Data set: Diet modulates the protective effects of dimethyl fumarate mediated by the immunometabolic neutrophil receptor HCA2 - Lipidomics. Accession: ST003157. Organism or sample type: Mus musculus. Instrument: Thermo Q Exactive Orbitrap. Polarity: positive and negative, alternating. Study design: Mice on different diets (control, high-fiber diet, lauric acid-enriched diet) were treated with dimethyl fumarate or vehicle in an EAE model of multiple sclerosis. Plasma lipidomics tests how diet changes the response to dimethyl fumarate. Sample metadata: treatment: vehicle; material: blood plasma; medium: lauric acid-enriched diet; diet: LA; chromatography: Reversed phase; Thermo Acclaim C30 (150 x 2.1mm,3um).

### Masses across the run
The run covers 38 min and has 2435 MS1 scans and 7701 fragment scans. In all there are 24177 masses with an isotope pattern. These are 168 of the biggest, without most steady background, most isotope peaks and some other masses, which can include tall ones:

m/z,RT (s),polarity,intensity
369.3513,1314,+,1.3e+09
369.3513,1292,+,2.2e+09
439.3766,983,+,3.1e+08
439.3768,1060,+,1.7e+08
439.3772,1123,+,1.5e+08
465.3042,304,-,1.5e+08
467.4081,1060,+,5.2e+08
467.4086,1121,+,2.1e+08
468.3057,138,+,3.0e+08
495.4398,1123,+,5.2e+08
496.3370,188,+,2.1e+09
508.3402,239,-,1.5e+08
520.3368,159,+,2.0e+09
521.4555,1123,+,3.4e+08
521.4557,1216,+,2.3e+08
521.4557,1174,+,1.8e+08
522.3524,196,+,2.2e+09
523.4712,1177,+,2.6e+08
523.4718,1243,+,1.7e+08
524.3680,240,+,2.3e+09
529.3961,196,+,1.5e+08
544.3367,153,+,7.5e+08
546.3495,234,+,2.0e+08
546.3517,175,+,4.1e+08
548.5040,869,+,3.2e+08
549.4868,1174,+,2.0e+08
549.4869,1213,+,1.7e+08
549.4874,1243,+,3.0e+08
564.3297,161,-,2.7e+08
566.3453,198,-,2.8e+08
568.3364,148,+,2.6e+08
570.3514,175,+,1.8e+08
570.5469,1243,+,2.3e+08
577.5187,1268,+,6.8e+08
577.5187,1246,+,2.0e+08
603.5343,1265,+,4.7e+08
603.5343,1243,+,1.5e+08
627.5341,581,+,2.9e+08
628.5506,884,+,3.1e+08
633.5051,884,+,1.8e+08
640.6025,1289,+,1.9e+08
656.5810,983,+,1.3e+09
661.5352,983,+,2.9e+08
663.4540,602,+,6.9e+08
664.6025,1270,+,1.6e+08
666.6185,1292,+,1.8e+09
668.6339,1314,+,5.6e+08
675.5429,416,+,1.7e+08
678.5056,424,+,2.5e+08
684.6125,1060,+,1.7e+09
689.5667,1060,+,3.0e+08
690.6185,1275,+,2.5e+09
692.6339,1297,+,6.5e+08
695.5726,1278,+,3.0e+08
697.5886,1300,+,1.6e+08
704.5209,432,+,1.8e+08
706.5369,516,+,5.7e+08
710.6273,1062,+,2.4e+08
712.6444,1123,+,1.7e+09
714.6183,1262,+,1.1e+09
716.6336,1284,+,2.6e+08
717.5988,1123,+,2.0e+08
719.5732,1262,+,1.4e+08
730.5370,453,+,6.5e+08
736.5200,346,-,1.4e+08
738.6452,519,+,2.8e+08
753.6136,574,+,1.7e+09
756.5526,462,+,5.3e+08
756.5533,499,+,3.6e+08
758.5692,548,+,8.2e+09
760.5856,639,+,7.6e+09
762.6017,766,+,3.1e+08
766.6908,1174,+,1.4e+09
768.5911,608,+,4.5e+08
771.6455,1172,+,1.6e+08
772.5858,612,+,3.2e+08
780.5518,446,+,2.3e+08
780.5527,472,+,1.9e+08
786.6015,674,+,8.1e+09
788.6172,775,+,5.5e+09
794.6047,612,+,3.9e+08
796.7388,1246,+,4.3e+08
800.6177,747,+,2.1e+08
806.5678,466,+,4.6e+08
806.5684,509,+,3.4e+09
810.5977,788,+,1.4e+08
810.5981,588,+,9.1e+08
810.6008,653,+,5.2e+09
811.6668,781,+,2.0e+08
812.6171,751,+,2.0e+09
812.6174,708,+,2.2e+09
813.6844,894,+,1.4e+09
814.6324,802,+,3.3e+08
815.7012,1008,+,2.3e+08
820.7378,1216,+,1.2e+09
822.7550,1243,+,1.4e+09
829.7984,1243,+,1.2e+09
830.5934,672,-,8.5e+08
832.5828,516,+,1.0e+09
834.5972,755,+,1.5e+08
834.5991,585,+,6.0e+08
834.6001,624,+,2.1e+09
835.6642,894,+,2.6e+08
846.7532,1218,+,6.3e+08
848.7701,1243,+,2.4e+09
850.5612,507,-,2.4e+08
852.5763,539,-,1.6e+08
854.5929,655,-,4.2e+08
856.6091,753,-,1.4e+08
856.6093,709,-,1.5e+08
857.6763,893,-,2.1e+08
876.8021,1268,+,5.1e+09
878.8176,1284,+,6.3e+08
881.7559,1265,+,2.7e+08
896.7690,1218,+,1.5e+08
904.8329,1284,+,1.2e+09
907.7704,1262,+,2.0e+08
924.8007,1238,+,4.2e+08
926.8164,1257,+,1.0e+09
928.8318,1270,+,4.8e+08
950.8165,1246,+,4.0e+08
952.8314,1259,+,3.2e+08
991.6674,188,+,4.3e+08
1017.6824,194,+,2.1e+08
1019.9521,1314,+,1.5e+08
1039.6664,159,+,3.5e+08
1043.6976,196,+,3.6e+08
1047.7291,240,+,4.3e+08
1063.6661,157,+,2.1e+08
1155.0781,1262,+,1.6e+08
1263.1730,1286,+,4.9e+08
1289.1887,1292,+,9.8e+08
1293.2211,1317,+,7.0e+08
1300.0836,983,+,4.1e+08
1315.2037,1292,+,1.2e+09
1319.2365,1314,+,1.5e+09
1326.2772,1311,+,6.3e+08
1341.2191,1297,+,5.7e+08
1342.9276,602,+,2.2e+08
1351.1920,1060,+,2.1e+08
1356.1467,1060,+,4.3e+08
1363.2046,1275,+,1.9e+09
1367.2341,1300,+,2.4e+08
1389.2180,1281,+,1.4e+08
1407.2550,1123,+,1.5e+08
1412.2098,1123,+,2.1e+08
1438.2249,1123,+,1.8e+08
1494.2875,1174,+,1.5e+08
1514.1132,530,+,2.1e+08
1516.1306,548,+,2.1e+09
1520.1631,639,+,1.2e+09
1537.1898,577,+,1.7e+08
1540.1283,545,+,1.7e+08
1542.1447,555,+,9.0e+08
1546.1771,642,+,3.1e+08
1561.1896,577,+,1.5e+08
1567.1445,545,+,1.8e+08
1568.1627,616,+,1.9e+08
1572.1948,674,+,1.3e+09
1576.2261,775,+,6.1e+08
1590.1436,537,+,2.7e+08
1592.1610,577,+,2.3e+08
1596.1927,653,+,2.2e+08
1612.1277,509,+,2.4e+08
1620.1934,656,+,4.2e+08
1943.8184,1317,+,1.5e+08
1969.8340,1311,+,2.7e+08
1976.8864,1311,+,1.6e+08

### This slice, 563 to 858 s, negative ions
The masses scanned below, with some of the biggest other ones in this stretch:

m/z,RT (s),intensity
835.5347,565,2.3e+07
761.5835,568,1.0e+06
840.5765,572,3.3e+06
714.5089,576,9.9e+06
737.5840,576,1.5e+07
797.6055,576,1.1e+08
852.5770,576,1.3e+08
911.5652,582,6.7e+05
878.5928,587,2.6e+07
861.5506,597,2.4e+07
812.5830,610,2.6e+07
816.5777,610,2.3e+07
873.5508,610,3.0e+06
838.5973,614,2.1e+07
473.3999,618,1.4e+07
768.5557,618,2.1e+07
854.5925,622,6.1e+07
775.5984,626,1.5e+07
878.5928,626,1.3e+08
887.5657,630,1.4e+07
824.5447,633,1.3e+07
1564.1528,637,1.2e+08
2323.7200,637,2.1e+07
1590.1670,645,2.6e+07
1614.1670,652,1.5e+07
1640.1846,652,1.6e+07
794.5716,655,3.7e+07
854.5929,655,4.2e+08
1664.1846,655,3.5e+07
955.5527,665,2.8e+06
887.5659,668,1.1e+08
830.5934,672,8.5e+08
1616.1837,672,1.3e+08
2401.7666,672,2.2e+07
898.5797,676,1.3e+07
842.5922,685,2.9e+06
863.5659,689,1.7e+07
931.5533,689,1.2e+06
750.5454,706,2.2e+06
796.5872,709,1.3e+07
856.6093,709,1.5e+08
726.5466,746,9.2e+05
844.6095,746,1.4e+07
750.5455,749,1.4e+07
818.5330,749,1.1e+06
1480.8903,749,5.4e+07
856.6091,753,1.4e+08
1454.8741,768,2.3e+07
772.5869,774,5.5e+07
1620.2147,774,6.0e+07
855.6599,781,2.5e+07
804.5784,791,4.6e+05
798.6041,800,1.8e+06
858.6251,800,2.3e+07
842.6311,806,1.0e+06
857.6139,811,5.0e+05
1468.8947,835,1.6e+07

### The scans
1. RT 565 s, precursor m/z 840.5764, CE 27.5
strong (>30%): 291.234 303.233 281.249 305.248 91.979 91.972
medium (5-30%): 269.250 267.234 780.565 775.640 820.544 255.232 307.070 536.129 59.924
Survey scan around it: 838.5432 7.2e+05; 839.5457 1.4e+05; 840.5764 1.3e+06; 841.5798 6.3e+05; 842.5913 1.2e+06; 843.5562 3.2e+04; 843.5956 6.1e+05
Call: Fragments are those of a phosphatidylcholine. Mass fits PC 37:4, C45H82NO8P, as [M+HCOO]-. Only the total of carbons and double bonds is known.
Annotated peaks: 255.232 C16H31O2-; 267.234 C17H31O2-; 269.250 C17H33O2-; 281.249 C18H33O2-; 291.234 C19H31O2-; 303.233 C20H31O2-; 305.248 C20H33O2-

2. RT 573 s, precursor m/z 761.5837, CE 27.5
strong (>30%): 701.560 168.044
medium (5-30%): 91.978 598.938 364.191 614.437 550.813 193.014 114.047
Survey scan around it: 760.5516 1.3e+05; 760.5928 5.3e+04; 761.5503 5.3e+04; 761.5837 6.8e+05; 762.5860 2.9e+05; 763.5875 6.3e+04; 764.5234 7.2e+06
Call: sphingomyelin; SM 35:1;O2; C40H81N2O6P; [M+HCOO]-.
Annotated peaks: 168.044 C4H11NO4P-; 701.560 C39H78N2O6P- (loss of C2H4O2)

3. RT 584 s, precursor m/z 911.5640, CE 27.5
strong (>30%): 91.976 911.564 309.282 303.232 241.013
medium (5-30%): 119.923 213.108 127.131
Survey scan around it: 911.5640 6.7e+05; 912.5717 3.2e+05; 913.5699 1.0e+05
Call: Lipid: PI 20:1_20:4 (C49H85O13P, [M-H]-). Chain lengths come from the fragments; sn-positions and double-bond positions are open.
Annotated peaks: 303.232 C20H31O2-; 309.282 C20H37O2-; 911.564 precursor

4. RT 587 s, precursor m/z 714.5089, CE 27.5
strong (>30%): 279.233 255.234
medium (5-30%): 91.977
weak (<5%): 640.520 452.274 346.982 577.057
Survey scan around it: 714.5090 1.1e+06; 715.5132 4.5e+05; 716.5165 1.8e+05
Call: C39H73NO8P-; most likely C39H74NO8P as [M-H]-. No structure assigned. (p = 0.96).
Annotated peaks: 255.234 C16H31O2-; 279.233 C18H31O2-

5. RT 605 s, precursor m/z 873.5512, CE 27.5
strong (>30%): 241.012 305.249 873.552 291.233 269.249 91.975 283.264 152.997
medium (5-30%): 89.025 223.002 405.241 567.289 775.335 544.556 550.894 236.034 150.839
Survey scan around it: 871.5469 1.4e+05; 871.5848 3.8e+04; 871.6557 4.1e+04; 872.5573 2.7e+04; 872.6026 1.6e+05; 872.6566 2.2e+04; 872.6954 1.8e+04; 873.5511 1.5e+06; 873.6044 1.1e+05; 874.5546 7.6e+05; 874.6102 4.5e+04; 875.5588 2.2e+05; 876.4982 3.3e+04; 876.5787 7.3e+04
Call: [M-H]- of PI 37:3, C46H83O13P (rule-based lipid annotation).
Annotated peaks: 89.025 C3H5O3-; 152.997 C3H6O5P-; 223.002 C6H8O7P-; 241.012 C6H10O8P-; 269.249 C17H33O2-; 283.264 C18H35O2-; 291.233 C19H31O2-; 305.249 C20H33O2-; 873.552 precursor

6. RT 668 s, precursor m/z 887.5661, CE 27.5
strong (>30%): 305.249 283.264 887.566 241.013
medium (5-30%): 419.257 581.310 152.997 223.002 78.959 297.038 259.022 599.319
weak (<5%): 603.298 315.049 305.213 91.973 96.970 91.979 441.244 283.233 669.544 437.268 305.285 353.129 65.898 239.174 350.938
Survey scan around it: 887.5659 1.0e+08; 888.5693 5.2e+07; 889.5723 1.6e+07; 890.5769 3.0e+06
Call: Fragments are those of a phosphatidylinositol. Mass fits PI 18:0_20:3, C47H85O13P, as [M-H]-.
Annotated peaks: 78.959 O3P-; 152.997 C3H6O5P-; 223.002 C6H8O7P-; 241.013 C6H10O8P-; 283.264 C18H35O2-; 305.249 C20H33O2-; 581.310 C27H50O11P-; 599.319 C27H52O12P-; 603.298 C29H48O11P-; 887.566 precursor

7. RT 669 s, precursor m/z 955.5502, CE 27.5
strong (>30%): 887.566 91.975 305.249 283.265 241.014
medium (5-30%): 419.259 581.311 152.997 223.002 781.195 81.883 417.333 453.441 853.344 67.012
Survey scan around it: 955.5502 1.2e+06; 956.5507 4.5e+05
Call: Appears at about the same time as scan 6, and the two masses fit one molecule, C47H85O13P, as [M-H]- there and [M-H+HCOONa]- here. [M-H+HCOONa]- of PI 38:3, C47H85O13P. This ion alone may not settle the call. (p = 0.92).
Annotated peaks: 283.265 C18H35O2-

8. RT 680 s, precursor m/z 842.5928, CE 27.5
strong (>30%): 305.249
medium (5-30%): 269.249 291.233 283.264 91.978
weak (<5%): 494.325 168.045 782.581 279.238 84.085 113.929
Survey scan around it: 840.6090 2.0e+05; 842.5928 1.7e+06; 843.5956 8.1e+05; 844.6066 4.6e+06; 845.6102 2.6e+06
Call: Level 3: PC 37:3 | C45H84NO8P | [M+HCOO]-.
Annotated peaks: 269.249 C17H33O2-; 283.264 C18H35O2-; 291.233 C19H31O2-; 305.249 C20H33O2-; 494.325 C24H49NO7P-

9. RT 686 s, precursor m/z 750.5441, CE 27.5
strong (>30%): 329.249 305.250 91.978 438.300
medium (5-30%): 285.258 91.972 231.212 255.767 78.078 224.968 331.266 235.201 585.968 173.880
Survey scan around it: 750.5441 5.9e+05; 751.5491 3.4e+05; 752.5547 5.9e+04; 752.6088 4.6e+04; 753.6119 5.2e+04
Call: C43H77NO7P-; most likely C43H78NO7P as [M-H]-. No structure assigned. (p = 0.95). Likely class: Glycerophospholipids.
Annotated peaks: 231.212 C17H27-; 285.258 C21H33-; 305.250 C20H33O2-; 329.249 C22H33O2-; 331.266 C22H35O2-; 438.300 C21H45NO6P-

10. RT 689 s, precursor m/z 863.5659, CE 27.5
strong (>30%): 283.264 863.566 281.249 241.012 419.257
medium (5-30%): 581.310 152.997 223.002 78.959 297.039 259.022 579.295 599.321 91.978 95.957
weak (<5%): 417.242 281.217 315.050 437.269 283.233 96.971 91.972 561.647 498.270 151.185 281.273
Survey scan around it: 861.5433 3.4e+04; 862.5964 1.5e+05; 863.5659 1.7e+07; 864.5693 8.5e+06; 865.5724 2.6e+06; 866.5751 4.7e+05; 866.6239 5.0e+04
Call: phosphatidylinositol; PI 18:0_18:1; C45H85O13P; [M-H]-. Double-bond positions are not determined.
Annotated peaks: 78.959 O3P-; 152.997 C3H6O5P-; 223.002 C6H8O7P-; 241.012 C6H10O8P-; 281.249 C18H33O2-; 283.264 C18H35O2-; 579.295 C27H48O11P-; 581.310 C27H50O11P-; 599.321 C27H52O12P-; 863.566 precursor

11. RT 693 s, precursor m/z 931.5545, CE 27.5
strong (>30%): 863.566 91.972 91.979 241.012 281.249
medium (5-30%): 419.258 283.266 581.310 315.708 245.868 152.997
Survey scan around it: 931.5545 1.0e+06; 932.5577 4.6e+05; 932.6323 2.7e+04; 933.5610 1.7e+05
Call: Comes out with scan 10, and together they fit one molecule, C45H85O13P, as [M-H]- there and [M-H+HCOONa]- here. [M-H+HCOONa]- of PI 36:1, C45H85O13P. This ion alone may not settle the call. (p = 0.92).
Annotated peaks: 283.266 C18H35O2-

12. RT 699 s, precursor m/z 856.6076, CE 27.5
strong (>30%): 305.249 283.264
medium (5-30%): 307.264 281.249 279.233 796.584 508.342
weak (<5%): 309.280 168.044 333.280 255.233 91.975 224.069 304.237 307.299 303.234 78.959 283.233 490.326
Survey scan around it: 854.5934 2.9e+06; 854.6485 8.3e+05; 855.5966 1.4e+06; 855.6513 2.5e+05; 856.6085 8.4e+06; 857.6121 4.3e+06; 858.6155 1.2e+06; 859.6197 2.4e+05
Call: Level 3: PC 38:3 | C46H86NO8P | [M+HCOO]-. Sum composition; the individual chains are not resolved.
Annotated peaks: 168.044 C4H11NO4P-; 279.233 C18H31O2-; 281.249 C18H33O2-; 283.264 C18H35O2-; 305.249 C20H33O2-; 307.264 C20H35O2-; 309.280 C20H37O2-; 508.342 C25H51NO7P-; 796.584 C45H83NO8P- (loss of C2H4O2)

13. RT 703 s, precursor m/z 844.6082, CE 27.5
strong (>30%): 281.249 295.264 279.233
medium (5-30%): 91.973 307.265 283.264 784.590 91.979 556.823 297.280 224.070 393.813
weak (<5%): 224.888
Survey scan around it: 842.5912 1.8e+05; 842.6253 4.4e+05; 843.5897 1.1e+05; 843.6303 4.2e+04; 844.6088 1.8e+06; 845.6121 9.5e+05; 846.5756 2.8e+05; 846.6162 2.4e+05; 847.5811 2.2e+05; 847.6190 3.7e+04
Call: phosphatidylcholine; PC 18:1_19:1; C45H86NO8P; [M+HCOO]-.
Annotated peaks: 224.070 C7H15NO5P-; 279.233 C18H31O2-; 281.249 C18H33O2-; 283.264 C18H35O2-; 295.264 C19H35O2-; 297.280 C19H37O2-; 307.265 C20H35O2-; 784.590 C44H83NO8P- (loss of C2H4O2)

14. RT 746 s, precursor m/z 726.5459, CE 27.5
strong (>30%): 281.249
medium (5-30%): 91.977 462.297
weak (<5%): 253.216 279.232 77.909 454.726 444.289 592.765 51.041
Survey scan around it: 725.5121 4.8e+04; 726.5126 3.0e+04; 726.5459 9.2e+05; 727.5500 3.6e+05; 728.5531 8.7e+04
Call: [M-H]- of PE O-36:3, C41H78NO7P. (p = 0.95).
Annotated peaks: 253.216 C16H29O2-; 279.232 C18H31O2-; 281.249 C18H33O2-; 462.297 C23H45NO6P-

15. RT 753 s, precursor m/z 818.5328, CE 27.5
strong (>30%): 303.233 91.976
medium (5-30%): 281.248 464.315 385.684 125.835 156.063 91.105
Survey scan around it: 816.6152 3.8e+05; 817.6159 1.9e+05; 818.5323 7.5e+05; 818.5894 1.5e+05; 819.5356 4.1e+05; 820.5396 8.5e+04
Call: [M-H+HCOONa]- of PE O-38:5, C43H78NO7P. This ion alone may not settle the call. (p = 0.91)

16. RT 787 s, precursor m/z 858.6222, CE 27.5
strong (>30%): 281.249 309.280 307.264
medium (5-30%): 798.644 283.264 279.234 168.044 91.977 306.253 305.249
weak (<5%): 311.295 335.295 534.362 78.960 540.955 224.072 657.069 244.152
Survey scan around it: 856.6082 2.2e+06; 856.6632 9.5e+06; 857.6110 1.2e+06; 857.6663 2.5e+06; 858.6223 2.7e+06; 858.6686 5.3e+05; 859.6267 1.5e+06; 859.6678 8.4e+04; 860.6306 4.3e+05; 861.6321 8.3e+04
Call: C47H89NO10P-; most likely C46H88NO8P as [M+HCOO]-. No structure assigned. (p = 0.95).
Annotated peaks: 168.044 C4H11NO4P-; 279.234 C18H31O2-; 281.249 C18H33O2-; 283.264 C18H35O2-; 305.249 C20H33O2-; 307.264 C20H35O2-; 309.280 C20H37O2-

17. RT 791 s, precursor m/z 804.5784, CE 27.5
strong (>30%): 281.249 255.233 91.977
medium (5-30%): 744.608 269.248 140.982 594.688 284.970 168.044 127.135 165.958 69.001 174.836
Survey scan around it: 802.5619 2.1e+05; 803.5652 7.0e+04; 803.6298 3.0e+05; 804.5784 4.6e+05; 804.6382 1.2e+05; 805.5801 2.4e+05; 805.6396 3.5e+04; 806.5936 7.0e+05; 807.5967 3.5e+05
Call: [M+HCOO]- of PC 34:1, C42H82NO8P. (p = 0.90).
Annotated peaks: 168.044 C4H11NO4P-; 255.233 C16H31O2-; 269.248 C17H33O2-; 281.249 C18H33O2-

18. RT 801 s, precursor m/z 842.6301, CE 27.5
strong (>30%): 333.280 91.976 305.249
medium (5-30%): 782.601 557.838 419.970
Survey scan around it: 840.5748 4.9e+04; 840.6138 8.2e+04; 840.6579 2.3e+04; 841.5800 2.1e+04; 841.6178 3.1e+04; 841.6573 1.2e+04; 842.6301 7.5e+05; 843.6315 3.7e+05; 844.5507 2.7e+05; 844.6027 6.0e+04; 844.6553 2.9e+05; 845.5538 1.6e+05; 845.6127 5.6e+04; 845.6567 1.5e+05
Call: A weak lead: HexCer 42:3;O2, C48H89NO8, [M+Cl]-. This ion alone may not settle the call. (p = 0.64).
Annotated peaks: 305.249 C20H33O2-; 333.280 C22H37O2-

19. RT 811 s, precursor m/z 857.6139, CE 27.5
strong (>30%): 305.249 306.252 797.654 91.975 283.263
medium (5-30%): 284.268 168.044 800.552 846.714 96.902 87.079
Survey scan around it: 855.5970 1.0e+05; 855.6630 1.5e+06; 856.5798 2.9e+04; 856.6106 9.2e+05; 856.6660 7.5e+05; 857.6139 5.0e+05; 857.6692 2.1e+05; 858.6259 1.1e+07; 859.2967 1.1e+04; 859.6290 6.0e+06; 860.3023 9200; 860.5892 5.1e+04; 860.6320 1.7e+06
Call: Likely the lipid PC 38:3 (C46H86NO8P, [M+HCOO]-). The selected precursor is its M+1 isotope peak. (p = 0.77)

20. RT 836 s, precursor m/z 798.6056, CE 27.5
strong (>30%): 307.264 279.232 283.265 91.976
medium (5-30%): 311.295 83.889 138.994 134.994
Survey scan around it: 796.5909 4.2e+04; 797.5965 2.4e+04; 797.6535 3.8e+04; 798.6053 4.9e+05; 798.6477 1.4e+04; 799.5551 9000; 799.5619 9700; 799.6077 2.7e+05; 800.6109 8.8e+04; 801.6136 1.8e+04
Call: C45H85NO8P-; most likely C45H86NO8P as [M-H]-. No structure assigned. This scan alone may not settle the call. (p = 0.92).
Possible structures for C45H86NO8P [M-H]- (probability): CCCCCC=CCC=CCCCCCCCCCC(=O)OCC(COP(=O)(O)OCCN(C)C)OC(=O)CCCCCCCCCCCCCCCCC, p=0.24; CCCCCC=CCC=CCCCCCCCCCC(=O)OC(COC(=O)CCCCCCCCCCCCCCCCC)COP(=O)(O)OCCN(C)C, p=0.18; other, p=0.58
Annotated peaks: 279.232 C18H31O2-; 283.265 C18H35O2-; 307.264 C20H35O2-; 311.295 C20H39O2-

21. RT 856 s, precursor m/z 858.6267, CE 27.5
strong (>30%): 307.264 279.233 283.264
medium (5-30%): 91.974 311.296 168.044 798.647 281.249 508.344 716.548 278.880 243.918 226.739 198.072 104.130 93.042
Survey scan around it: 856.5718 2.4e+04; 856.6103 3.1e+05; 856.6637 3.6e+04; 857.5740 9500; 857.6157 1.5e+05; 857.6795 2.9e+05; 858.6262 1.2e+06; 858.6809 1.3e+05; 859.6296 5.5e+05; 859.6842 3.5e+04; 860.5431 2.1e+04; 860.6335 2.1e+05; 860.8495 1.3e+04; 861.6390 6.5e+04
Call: Likely the lipid PC 38:2 (C46H88NO8P, [M+HCOO]-). (p = 0.90).
Annotated peaks: 168.044 C4H11NO4P-; 279.233 C18H31O2-; 281.249 C18H33O2-; 283.264 C18H35O2-; 307.264 C20H35O2-; 311.296 C20H39O2-; 508.344 C25H51NO7P-; 716.548 C36H79NO10P- (loss of C11H10)

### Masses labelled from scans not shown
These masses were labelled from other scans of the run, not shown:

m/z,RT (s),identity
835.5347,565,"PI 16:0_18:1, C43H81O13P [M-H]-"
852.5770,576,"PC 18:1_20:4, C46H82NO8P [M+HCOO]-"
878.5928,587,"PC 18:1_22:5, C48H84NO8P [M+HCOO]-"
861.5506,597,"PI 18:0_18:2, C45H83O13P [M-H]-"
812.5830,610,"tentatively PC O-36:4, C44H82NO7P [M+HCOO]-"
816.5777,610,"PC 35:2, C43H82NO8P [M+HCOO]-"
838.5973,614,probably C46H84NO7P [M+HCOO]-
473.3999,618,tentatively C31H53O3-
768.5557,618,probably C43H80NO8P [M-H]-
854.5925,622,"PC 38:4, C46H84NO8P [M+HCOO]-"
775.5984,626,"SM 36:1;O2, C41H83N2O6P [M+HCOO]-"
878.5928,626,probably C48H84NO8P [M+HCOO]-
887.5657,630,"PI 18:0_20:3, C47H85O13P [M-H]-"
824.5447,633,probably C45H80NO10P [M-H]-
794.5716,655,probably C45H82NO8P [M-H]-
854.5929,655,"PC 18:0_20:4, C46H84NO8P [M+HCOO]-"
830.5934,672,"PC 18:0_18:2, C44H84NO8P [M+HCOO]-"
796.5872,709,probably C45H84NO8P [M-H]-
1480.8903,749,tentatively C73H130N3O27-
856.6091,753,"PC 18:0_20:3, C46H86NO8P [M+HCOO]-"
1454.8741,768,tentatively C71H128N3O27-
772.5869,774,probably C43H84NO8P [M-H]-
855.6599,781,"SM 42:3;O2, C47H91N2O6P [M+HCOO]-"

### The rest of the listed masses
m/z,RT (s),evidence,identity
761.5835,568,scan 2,"SM 35:1;O2, C40H81N2O6P [M+HCOO]-"
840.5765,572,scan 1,"PC 37:4, C45H82NO8P [M+HCOO]-"
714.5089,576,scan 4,probably C39H74NO8P [M-H]-
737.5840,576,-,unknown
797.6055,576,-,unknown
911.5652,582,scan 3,"PI 20:1_20:4, C49H85O13P [M-H]-"
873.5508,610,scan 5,"PI 37:3, C46H83O13P [M-H]-"
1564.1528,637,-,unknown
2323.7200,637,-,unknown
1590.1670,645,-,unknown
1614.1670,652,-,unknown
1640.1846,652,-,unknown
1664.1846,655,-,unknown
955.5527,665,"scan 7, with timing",probably [M-H+HCOONa]- of the molecule that gives 887.5659 (PI 18:0_20:3)
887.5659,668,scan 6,"PI 18:0_20:3, C47H85O13P [M-H]-"
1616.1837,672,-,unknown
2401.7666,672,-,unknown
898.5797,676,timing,probably [M+HCOO+HCOONa]- of the molecule that gives 830.5934 (PC 18:0_18:2)
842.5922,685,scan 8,"PC 37:3, C45H84NO8P [M+HCOO]-"
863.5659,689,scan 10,"PI 18:0_18:1, C45H85O13P [M-H]-"
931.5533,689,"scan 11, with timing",probably [M-H+HCOONa]- of the molecule that gives 863.5659 (PI 18:0_18:1)
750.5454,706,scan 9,probably C43H78NO7P [M-H]-
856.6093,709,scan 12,"PC 38:3, C46H86NO8P [M+HCOO]-"
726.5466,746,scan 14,"PE O-36:3, C41H78NO7P [M-H]-"
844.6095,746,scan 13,"PC 18:1_19:1, C45H86NO8P [M+HCOO]-"
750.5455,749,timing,probably [M-H]- of the molecule that gives 818.5330 (likely PE O-38:5)
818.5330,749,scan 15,"likely PE O-38:5, C43H78NO7P [M-H+HCOONa]-"
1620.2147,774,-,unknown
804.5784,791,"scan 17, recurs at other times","PC 34:1, C42H82NO8P [M+HCOO]- (perhaps background, or a peak's tail)"
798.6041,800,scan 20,probably C45H86NO8P [M-H]-
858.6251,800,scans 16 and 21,"likely PC 38:2, C46H88NO8P [M+HCOO]-"
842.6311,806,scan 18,"tentatively HexCer 42:3;O2, C48H89NO8 [M+Cl]-"
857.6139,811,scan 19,perhaps an isotope peak of C47H87NO10P-
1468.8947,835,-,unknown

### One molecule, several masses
- At 668 s, 2 masses probably come from one molecule, PI 18:0_20:3 (C47H85O13P): 887.5659 [M-H]- and 955.5527 [M-H+HCOONa]-.
- At 672 s, 2 masses probably come from one molecule, PC 18:0_18:2 (C44H84NO8P): 830.5934 [M+HCOO]- and 898.5797 [M+HCOO+HCOONa]-.
- At 689 s, 2 masses probably come from one molecule, PI 18:0_18:1 (C45H85O13P): 863.5659 [M-H]- and 931.5533 [M-H+HCOONa]-.
- At 749 s, 2 masses probably come from one molecule, likely PE O-38:5 (C43H78NO7P): 818.5330 [M-H+HCOONa]- and 750.5455 [M-H]-.